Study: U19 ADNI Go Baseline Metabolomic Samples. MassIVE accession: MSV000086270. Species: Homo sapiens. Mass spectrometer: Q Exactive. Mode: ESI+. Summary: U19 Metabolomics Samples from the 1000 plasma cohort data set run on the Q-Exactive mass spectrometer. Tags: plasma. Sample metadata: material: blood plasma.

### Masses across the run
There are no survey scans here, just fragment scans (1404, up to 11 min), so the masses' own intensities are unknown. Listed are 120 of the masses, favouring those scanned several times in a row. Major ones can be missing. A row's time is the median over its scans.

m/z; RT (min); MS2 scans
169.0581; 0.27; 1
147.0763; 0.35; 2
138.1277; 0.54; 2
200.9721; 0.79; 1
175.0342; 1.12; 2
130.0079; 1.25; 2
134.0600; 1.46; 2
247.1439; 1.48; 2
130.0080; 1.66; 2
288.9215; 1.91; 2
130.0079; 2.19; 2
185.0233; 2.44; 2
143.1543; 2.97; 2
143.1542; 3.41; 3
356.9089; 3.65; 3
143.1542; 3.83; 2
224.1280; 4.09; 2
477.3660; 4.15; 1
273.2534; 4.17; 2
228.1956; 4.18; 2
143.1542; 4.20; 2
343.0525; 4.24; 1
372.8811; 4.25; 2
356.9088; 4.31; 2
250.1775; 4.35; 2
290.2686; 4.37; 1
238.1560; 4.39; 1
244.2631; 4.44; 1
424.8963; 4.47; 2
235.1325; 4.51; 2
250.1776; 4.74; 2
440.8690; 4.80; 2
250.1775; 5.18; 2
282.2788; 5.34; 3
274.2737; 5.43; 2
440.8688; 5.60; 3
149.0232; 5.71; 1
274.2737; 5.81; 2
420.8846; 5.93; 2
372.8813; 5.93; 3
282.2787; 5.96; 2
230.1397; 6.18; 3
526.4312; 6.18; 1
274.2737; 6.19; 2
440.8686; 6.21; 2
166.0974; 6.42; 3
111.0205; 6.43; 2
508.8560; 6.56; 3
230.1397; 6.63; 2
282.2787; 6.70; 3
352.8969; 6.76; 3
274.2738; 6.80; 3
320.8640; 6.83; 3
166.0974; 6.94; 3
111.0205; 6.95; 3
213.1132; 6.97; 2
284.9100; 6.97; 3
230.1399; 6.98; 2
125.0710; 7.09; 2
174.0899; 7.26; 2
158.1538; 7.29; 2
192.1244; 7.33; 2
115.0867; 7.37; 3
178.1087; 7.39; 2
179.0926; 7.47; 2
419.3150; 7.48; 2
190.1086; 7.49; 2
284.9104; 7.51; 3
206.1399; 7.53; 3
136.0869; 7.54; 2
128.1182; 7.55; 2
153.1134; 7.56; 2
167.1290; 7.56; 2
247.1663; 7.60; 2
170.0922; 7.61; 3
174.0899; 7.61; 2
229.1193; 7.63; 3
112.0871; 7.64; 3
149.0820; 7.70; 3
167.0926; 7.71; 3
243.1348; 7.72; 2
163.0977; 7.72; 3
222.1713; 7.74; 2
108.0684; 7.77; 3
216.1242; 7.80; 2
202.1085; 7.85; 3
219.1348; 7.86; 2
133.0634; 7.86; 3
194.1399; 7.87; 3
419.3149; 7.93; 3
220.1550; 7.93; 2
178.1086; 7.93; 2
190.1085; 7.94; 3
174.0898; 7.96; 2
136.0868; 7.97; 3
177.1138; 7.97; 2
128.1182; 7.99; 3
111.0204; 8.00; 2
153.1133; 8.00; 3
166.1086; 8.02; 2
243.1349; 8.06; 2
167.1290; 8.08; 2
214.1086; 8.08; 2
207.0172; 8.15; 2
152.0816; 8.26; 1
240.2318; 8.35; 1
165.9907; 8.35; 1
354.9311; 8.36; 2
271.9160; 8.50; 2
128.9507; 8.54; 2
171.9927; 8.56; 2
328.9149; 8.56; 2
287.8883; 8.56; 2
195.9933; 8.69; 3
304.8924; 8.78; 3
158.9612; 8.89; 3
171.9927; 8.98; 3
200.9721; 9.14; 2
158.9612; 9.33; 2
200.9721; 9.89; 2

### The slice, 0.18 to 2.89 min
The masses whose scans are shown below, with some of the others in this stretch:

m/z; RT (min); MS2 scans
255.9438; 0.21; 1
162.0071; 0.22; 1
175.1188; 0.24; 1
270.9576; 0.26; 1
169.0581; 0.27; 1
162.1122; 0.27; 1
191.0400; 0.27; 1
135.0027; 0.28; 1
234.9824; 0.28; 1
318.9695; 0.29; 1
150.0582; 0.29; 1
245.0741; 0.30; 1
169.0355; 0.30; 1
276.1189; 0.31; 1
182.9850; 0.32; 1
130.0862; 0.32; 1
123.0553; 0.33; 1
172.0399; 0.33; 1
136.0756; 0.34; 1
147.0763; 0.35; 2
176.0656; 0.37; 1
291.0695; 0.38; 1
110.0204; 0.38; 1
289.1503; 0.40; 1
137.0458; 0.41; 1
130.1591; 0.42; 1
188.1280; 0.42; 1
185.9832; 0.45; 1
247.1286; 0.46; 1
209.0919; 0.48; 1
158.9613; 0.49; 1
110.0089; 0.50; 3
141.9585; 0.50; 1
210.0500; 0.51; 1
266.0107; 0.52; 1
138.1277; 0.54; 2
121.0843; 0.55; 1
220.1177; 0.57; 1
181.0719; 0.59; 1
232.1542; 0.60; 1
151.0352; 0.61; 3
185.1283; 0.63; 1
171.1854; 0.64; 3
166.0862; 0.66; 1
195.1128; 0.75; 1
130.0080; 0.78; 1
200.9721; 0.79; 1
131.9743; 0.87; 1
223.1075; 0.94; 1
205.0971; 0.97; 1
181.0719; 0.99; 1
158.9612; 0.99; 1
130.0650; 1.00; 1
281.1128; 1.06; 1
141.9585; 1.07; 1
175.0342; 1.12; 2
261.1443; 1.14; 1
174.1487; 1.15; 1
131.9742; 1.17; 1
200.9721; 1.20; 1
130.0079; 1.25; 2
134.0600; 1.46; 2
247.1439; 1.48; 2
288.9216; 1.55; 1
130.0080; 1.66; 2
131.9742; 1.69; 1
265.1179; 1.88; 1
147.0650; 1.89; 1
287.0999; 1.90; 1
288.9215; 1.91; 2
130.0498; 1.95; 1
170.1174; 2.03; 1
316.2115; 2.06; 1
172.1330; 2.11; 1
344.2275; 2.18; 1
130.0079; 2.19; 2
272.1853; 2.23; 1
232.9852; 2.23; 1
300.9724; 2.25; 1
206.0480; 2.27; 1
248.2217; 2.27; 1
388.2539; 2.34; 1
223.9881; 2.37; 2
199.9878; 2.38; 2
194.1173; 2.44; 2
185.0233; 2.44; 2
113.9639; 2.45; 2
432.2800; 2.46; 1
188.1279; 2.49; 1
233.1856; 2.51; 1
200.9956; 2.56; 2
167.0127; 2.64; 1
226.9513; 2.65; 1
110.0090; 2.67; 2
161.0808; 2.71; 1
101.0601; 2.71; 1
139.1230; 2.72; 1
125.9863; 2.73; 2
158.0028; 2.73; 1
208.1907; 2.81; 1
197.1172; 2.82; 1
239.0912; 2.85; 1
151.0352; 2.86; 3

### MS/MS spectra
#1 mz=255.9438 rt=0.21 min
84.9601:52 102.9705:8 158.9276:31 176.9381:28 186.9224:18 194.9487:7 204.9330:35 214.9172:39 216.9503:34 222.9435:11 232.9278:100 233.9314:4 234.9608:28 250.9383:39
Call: Likely inorganic or metal-containing ion. Estimated probability 0.80.

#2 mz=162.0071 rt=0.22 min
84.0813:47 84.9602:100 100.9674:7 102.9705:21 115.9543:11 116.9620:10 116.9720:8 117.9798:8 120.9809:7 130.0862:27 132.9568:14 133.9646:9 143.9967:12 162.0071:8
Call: Likely inorganic or metal-containing ion. Estimated probability 0.80.

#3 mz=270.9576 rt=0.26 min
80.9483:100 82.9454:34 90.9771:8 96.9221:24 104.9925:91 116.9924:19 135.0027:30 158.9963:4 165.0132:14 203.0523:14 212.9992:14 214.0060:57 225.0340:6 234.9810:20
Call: Likely inorganic or metal-containing ion. A better scan would help confirm this. Estimated probability 0.78.

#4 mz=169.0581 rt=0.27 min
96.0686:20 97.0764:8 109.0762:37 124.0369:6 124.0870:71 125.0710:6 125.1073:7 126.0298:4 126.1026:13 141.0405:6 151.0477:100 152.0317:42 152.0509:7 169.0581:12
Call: Best structure, with high confidence: Glutamine, NC(=O)CCC(N)C(=O)O (C5H10N2O3, [M+Na]+). Estimated probability 0.94.
Fragment ions: m/z 169.0581 precursor | m/z 152.0317 C5H7NNaO3+ (NH3 lost) | m/z 151.0477 C5H8N2NaO2+ (H2O lost) | m/z 124.0369 C4H7NNaO2+ (CH3NO lost)
Chance of each structure for C5H10N2O3 [M+Na]+: Glutamine, NC(=O)CCC(N)C(=O)O: 0.94 | not listed: 0.06

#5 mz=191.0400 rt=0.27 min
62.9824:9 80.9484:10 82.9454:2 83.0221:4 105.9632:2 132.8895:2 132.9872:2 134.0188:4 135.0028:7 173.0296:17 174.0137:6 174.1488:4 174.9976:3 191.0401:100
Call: Comes out with scan 4, and together they fit one molecule, C5H10N2O3, as [M+Na]+ there and [M+2Na-H]+ here. Going by this scan only: Precursor loses NH3 to 174.0137, H2O to 173.0296.

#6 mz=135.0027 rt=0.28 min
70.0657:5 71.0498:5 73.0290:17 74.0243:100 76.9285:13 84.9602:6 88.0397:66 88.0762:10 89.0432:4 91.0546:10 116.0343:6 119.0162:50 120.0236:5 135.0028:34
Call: Unknown.

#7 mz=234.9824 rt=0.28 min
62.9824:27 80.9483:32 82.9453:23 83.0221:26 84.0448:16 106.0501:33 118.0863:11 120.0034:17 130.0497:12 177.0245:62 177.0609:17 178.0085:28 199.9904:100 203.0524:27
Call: No confident match or formula.

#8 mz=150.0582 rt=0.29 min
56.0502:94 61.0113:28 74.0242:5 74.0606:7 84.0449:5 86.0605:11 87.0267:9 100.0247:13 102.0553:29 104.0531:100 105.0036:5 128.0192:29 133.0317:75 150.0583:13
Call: Methionine, C5H11NO2S, [M+H]+, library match (level 2). SMILES CSCCC(N)C(=O)O.
Fragment ions: m/z 150.0583 precursor | m/z 133.0317 C5H9O2S+ (NH3 lost) | m/z 104.0531 C4H10NS+ (CH2O2 lost) | m/z 102.0553 C4H8NO2+ (CH4S lost) | m/z 87.0267 C4H7S+ (CH5NO2 lost) | m/z 84.0449 C4H6NO+ | m/z 74.0606 C3H8NO+ (C2H4OS lost) | m/z 74.0242 C2H4NO2+ (C3H8S lost) | m/z 61.0113 C2H5S+ (C3H7NO2 lost) | m/z 56.0502 C3H6N+ (C2H6O2S lost)

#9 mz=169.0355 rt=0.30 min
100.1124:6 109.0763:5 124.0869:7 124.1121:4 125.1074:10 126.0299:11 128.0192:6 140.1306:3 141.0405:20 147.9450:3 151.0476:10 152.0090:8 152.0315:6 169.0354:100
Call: Likely Uric acid, O=c1[nH]c(=O)c2[nH]c(O)nc2[nH]1 (C5H4N4O3, [M+H]+).

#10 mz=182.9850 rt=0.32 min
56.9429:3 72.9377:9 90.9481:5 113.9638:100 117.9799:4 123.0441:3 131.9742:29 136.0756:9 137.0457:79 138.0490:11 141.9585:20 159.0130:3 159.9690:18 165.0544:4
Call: Likely inorganic or metal-containing ion. Estimated probability 0.80.

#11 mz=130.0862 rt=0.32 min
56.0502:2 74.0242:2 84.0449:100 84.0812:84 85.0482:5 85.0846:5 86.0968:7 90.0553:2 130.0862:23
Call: Tentatively Pipecolic acid, O=C(O)C1CCCCN1 (C6H11NO2, [M+H]+). Estimated probability 0.69.
Fragment ions: m/z 130.0862 precursor | m/z 86.0968 C5H12N+ (CO2 lost) | m/z 84.0812 C5H10N+ (CH2O2 lost) | m/z 84.0449 C4H6NO+ (C2H6O lost)
Chance of each structure for C6H11NO2 [M+H]+: Pipecolic acid, O=C(O)C1CCCCN1: 0.69 | not listed: 0.31

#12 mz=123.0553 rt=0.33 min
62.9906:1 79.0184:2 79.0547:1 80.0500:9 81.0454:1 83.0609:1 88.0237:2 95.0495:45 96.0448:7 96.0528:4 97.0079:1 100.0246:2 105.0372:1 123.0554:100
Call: Ion formula C6H7N2O+; adduct and structure open.

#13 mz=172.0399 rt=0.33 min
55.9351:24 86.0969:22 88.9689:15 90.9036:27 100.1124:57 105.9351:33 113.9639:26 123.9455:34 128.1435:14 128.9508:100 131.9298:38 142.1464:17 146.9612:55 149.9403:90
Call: Elutes with scan 8, and together they fit one molecule, C5H11NO2S, as [M+H]+ there and [M+Na]+ here. The ion is then C5H11NNaO2S+.

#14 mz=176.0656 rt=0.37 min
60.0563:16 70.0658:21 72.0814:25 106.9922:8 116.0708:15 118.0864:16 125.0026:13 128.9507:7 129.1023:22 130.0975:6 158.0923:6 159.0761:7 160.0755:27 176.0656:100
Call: Not annotated.

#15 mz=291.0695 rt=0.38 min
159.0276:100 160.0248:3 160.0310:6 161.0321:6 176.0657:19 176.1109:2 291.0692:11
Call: Likely Inosine, O=c1nc[nH]c2c1ncn2C1OC(CO)C(O)C1O (C10H12N4O5, [M+Na]+). Estimated probability 0.81.
Fragment ions: m/z 291.0692 precursor | m/z 159.0276 C5H4N4NaO+
Chance of each structure for C10H12N4O5 [M+Na]+: Inosine, O=c1nc[nH]c2c1ncn2C1OC(CO)C(O)C1O: 0.81 | Allopurinol riboside, OCC1OC(n2ncc3c(O)ncnc32)C(O)C1O: 0.03 | not listed: 0.16

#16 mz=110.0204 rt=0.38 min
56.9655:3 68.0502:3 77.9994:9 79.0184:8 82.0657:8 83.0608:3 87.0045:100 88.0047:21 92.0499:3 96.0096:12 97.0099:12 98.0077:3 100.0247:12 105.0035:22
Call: Likely inorganic or metal-containing ion. Estimated probability 0.91.

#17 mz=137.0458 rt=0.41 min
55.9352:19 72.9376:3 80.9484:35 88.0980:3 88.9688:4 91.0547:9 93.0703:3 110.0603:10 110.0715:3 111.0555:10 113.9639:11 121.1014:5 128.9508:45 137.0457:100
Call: Ion formula C5H5N4O+; adduct and structure open. A better scan would help confirm this. Some main peaks are unassigned, so the spectrum may be mixed.

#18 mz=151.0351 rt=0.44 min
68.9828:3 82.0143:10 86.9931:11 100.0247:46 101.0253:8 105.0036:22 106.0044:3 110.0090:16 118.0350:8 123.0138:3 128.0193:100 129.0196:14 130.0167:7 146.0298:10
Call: Probably not a sample metabolite as such: magnesium adduct ion, MgC5H7N2O2+. Estimated probability 0.79.

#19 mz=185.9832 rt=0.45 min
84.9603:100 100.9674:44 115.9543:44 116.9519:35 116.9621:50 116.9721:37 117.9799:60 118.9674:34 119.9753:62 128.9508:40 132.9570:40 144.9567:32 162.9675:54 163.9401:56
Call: Likely inorganic or metal-containing ion. Estimated probability 0.80.

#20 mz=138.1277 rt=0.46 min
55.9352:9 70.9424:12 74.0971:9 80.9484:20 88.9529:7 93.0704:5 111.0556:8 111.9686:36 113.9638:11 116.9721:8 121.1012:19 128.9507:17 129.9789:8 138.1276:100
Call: Ion formula C9H16N+; adduct and structure open.

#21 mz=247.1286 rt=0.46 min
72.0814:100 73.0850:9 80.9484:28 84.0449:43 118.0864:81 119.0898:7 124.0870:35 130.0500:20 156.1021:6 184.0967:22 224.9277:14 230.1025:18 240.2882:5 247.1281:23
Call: Tentatively gamma-glutamylvaline, CC(C)C(NC(=O)CCC(N)C(=O)O)C(=O)O (C10H18N2O5, [M+H]+). Estimated probability 0.68. Likely class: Carboxylic acids and derivatives.
Fragment ions: m/z 247.1281 precursor | m/z 230.1025 C10H16NO5+ (NH3 lost) | m/z 184.0967 C9H14NO3+ (CH5NO2 lost) | m/z 156.1021 C8H14NO2+ (C2H5NO3 lost) | m/z 130.0500 C5H8NO3+ | m/z 118.0864 C5H12NO2+ | m/z 84.0449 C4H6NO+ | m/z 72.0814 C4H10N+
Chance of each structure for C10H18N2O5 [M+H]+: gamma-glutamylvaline, CC(C)C(NC(=O)CCC(N)C(=O)O)C(=O)O: 0.68 | 2-amino-5-[[(1S)-1-carboxybutyl]amino]-5-oxopentanoic acid, CCCC(NC(=O)CCC(N)C(=O)O)C(=O)O: 0.04 | not listed: 0.28

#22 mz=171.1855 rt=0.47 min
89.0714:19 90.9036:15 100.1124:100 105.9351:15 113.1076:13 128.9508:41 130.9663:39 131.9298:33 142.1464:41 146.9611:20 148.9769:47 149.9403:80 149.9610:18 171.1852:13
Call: Likely formula C10H22N2 ([M+H]+, ion C10H23N2+). Some main peaks are unassigned, so the spectrum may be mixed.

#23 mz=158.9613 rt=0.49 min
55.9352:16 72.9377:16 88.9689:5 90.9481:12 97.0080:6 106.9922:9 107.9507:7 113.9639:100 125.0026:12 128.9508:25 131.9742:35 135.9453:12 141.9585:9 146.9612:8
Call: Likely inorganic or metal-containing ion. Estimated probability 0.80.

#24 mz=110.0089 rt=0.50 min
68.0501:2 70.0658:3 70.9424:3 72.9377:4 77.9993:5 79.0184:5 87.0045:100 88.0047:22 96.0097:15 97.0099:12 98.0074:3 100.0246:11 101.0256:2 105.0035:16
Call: Probably not a sample metabolite as such: magnesium adduct ion, MgC3H4NO2+. Estimated probability 0.94.

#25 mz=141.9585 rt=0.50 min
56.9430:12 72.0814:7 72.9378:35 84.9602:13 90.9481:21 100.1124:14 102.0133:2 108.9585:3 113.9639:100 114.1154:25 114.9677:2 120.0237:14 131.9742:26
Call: Likely inorganic or metal-containing ion. Estimated probability 0.80.

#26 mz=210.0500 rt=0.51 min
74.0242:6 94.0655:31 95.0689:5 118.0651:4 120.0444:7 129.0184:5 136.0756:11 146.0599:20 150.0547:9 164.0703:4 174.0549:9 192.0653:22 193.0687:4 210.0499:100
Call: By mass alone: 129.0184 C5H5O4+.

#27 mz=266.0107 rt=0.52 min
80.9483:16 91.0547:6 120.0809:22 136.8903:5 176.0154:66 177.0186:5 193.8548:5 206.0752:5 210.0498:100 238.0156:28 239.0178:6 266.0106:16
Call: Probably not a sample metabolite as such: iron adduct ion, FeC10H12NO4+. A better scan would help confirm this. Estimated probability 0.72.

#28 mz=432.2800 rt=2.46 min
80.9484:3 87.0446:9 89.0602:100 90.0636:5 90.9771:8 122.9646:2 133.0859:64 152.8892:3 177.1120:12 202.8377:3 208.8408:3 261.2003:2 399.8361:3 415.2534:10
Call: Likely Nonaethylene glycol, OCCOCCOCCOCCOCCOCCOCCOCCOCCO (C18H38O10, [M+NH4]+). Estimated probability 0.86. Likely class: Organooxygen compounds.
Fragment ions: m/z 415.2534 C18H39O10+ (NH3 lost) | m/z 177.1120 C8H17O4+ from *CCOCCOCCOCCO | m/z 133.0859 C6H13O3+ from *CCOCCOCCO | m/z 89.0602 C4H9O2+ from *CCOCCO | m/z 87.0446 C4H7O2+
Chance of each structure for C18H38O10 [M+NH4]+: Nonaethylene glycol, OCCOCCOCCOCCOCCOCCOCCOCCOCCO: 0.86 | not listed: 0.14

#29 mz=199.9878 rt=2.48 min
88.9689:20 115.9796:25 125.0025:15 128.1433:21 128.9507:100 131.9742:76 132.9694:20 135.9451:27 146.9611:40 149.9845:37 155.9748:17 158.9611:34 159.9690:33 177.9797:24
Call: Likely inorganic or metal-containing ion. Estimated probability 0.80.

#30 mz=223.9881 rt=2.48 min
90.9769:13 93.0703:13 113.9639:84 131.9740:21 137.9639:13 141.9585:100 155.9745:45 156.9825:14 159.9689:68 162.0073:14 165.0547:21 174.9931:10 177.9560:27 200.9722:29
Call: Likely inorganic or metal-containing ion. Estimated probability 0.80.

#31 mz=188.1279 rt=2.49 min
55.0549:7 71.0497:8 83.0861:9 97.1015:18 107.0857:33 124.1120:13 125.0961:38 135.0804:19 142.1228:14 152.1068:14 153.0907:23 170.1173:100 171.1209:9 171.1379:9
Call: Tentatively 9-amino-9-oxononanoic acid, NC(=O)CCCCCCCC(=O)O (C9H17NO3, [M+H]+). Estimated probability 0.51. Likely class: Fatty Acyls.
Fragment ions: m/z 170.1173 C9H16NO2+ (H2O lost) | m/z 153.0907 C9H13O2+ (H2O + NH3 lost) | m/z 152.1068 C9H14NO+ (2 H2O lost) | m/z 142.1228 C8H16NO+ (CH2O2 lost) | m/z 135.0804 C9H11O+ (2 H2O + NH3 lost) | m/z 125.0961 C8H13O+ (CH5NO2 lost) | m/z 124.1120 C8H14N+ (CH2O2 + H2O lost) | m/z 107.0857 C8H11+ | m/z 97.1015 C7H13+ (C2H5NO3 lost) | m/z 83.0861 C6H11+ | m/z 71.0497 C4H7O+ | m/z 55.0549 C4H7+
Chance of each structure for C9H17NO3 [M+H]+: 9-amino-9-oxononanoic acid, NC(=O)CCCCCCCC(=O)O: 0.51 | 8-amino-7-oxononanoic acid, CC(N)C(=O)CCCCCC(=O)O: 0.07 | 8-amino-2-methyl-8-oxooctanoic acid, CC(CCCCCC(N)=O)C(=O)O: 0.05 | not listed: 0.37

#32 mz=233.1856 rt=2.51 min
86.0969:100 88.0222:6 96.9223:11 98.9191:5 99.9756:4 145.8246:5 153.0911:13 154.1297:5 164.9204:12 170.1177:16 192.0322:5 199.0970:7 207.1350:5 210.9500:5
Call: Ion formula probably C11H25N2O3+. Estimated probability 0.73. Likely class: Carboxylic acids and derivatives.
Fragment ions: m/z 170.1177 C9H16NO2+ | m/z 86.0969 C5H12N+

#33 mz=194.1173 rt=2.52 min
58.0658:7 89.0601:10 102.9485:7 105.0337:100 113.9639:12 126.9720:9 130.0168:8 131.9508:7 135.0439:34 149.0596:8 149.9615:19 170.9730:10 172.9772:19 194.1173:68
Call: Ion formula probably C11H16NO2+. A better scan would help confirm this. Estimated probability 0.83.
Fragment ions: m/z 194.1173 precursor | m/z 149.0596 C9H9O2+ (C2H7N lost) | m/z 135.0439 C8H7O2+ (C3H9N lost) | m/z 105.0337 C7H5O+ (C4H11NO lost) | m/z 58.0658 C3H8N+

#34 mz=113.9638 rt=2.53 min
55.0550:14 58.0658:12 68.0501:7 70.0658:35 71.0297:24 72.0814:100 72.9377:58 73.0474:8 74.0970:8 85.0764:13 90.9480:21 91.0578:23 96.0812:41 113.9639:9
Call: Unassigned.

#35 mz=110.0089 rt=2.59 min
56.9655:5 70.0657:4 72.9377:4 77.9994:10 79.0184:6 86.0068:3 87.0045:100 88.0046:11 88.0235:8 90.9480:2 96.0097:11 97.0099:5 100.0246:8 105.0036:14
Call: Probably not a sample metabolite as such: magnesium adduct ion, MgC3H4NO2+. Estimated probability 0.94.

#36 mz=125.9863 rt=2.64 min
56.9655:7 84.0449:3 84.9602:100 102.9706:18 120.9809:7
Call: Probably not a sample metabolite as such: calcium adduct ion, CaC3H4NO2+. Estimated probability 0.65.

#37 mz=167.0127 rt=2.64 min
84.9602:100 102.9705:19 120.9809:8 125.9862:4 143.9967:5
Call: Likely inorganic or metal-containing ion. Estimated probability 0.80.

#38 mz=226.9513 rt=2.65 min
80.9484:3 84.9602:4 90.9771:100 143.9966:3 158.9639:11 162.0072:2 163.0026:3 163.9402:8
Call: Likely salt cluster ion. Estimated probability 0.80.

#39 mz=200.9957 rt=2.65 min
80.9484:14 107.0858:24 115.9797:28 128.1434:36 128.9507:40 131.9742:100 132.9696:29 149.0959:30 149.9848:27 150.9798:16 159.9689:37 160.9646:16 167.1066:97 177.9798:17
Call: Likely inorganic or metal-containing ion. Estimated probability 0.80.

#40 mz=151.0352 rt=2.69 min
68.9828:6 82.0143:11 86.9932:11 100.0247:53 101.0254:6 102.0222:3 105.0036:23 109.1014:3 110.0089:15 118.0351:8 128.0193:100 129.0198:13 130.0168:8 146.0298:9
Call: Probably not a sample metabolite as such: magnesium adduct ion, MgC5H7N2O2+. Estimated probability 0.79.

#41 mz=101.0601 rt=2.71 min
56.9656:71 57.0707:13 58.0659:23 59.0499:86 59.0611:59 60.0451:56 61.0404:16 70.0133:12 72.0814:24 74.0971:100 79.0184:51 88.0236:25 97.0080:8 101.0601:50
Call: Precursor loses C2H2O to 59.0499, CO2 to 57.0707.

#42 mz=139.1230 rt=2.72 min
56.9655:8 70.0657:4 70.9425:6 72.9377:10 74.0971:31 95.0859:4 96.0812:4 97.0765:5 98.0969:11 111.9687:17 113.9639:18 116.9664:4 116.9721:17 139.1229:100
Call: Ion formula probably C8H15N2+. This spectrum alone may not be enough to confirm it.

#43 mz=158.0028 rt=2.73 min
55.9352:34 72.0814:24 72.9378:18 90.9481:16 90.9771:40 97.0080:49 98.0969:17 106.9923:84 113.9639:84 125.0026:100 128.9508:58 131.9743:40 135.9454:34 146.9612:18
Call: Unknown.

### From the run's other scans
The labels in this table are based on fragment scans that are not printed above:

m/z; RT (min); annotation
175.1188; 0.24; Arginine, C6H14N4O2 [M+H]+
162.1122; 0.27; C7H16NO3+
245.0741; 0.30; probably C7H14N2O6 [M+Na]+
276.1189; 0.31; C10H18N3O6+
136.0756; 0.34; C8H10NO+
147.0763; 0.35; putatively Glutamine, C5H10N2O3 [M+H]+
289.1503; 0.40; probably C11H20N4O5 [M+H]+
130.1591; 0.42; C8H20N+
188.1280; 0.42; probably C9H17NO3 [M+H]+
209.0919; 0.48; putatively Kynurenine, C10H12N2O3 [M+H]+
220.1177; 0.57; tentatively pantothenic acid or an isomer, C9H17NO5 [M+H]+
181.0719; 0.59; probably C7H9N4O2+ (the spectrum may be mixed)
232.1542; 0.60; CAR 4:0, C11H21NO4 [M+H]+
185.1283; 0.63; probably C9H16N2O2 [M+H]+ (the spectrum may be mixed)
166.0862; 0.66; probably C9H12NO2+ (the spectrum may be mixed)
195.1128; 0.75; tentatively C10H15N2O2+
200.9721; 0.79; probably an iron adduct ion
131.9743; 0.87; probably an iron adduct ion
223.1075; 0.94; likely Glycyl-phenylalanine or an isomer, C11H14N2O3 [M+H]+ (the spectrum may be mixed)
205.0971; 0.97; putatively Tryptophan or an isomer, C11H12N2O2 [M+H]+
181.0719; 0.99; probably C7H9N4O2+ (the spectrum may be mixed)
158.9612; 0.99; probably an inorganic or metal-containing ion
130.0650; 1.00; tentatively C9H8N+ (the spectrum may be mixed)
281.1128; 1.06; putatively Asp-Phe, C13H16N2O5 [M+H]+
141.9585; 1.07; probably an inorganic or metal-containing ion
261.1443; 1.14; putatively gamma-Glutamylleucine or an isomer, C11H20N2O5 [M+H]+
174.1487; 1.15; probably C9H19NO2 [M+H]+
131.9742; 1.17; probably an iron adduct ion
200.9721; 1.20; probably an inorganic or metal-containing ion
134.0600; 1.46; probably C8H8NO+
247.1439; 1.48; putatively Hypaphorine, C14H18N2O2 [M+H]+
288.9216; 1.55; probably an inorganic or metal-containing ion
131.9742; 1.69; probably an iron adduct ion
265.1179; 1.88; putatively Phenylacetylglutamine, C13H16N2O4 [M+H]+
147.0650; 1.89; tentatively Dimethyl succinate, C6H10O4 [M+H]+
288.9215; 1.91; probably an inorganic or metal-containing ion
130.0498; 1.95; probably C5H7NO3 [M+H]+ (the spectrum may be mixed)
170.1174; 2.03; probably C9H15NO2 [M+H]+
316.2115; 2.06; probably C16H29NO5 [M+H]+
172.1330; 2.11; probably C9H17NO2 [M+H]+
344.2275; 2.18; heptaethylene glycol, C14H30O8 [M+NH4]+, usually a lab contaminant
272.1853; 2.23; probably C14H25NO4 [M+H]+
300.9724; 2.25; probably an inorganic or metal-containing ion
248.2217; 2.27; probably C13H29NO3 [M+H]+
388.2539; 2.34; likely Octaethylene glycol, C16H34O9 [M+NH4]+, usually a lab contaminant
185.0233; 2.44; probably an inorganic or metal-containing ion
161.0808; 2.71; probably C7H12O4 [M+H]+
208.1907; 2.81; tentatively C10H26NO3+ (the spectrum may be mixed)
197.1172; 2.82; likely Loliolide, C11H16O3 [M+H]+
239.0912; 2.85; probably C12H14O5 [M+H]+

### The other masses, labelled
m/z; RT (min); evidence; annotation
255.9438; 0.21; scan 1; probably an inorganic or metal-containing ion
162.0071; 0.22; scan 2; probably an inorganic or metal-containing ion
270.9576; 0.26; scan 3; probably an inorganic or metal-containing ion
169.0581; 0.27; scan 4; Glutamine, C5H10N2O3 [M+Na]+
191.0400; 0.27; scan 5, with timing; probably [M+2Na-H]+ of the molecule that gives 169.0581 (Glutamine)
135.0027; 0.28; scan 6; no label
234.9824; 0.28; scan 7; no label
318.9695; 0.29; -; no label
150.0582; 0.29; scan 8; putatively Methionine, C5H11NO2S [M+H]+
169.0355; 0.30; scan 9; likely Uric acid, C5H4N4O3 [M+H]+
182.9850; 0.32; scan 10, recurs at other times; probably an inorganic or metal-containing ion (perhaps background, or a peak's tail)
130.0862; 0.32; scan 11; tentatively Pipecolic acid, C6H11NO2 [M+H]+
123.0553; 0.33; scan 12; probably C6H7N2O+
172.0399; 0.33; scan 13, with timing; probably [M+Na]+ of the molecule that gives 150.0582 (putatively Methionine)
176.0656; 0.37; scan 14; no label
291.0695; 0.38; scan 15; likely Inosine, C10H12N4O5 [M+Na]+
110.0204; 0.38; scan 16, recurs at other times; probably an inorganic or metal-containing ion (perhaps background, or a peak's tail)
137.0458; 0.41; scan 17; probably C5H5N4O+ (the spectrum may be mixed)
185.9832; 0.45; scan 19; probably an inorganic or metal-containing ion
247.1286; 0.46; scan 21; tentatively gamma-glutamylvaline, C10H18N2O5 [M+H]+
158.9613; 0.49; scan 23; probably an inorganic or metal-containing ion
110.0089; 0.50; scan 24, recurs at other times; probably a magnesium adduct ion (perhaps background, or a peak's tail)
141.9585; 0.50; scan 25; probably an inorganic or metal-containing ion
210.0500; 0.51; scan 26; no label
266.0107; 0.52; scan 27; probably an iron adduct ion
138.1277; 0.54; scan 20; probably C9H16N+
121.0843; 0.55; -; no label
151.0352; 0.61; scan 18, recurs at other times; probably a magnesium adduct ion (perhaps background, or a peak's tail)
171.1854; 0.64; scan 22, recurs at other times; probably C10H22N2 [M+H]+ (the spectrum may be mixed) (perhaps background, or a peak's tail)
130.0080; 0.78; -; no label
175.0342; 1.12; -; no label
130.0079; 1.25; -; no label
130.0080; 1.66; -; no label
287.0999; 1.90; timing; probably [M+Na]+ of the molecule that gives 265.1179 (putatively Phenylacetylglutamine)
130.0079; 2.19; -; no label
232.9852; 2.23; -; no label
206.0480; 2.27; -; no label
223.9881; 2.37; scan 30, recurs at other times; probably an inorganic or metal-containing ion (perhaps background, or a peak's tail)
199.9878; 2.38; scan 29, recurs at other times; probably an inorganic or metal-containing ion (perhaps background, or a peak's tail)
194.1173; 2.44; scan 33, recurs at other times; tentatively C11H16NO2+ (perhaps background, or a peak's tail)
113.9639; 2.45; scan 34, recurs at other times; no label (perhaps background, or a peak's tail)
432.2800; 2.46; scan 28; likely Nonaethylene glycol, C18H38O10 [M+NH4]+, usually a lab contaminant
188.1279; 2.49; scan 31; tentatively 9-amino-9-oxononanoic acid, C9H17NO3 [M+H]+
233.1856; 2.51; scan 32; tentatively C11H25N2O3+
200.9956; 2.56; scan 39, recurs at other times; probably an inorganic or metal-containing ion (perhaps background, or a peak's tail)
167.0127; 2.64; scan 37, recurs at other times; probably an inorganic or metal-containing ion (perhaps background, or a peak's tail)
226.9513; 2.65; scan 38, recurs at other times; probably a salt cluster ion (perhaps background, or a peak's tail)
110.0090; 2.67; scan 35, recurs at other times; probably a magnesium adduct ion (perhaps background, or a peak's tail)
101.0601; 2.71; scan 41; no label
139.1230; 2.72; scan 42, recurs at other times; tentatively C8H15N2+ (perhaps background, or a peak's tail)
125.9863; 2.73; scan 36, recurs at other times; probably a calcium adduct ion (perhaps background, or a peak's tail)
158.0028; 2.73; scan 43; no label
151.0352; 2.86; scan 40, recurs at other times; probably a magnesium adduct ion (perhaps background, or a peak's tail)

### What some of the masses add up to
- At 0.27 min, 2 masses probably come from one molecule, Glutamine (C5H10N2O3): 169.0581 [M+Na]+ and 191.0400 [M+2Na-H]+.
- At 0.29 min, 2 masses probably come from one molecule, putatively Methionine (C5H11NO2S): 150.0582 [M+H]+ and 172.0399 [M+Na]+.
- At 1.88 min, 2 masses probably come from one molecule, putatively Phenylacetylglutamine (C13H16N2O4): 265.1179 [M+H]+ and 287.0999 [M+Na]+.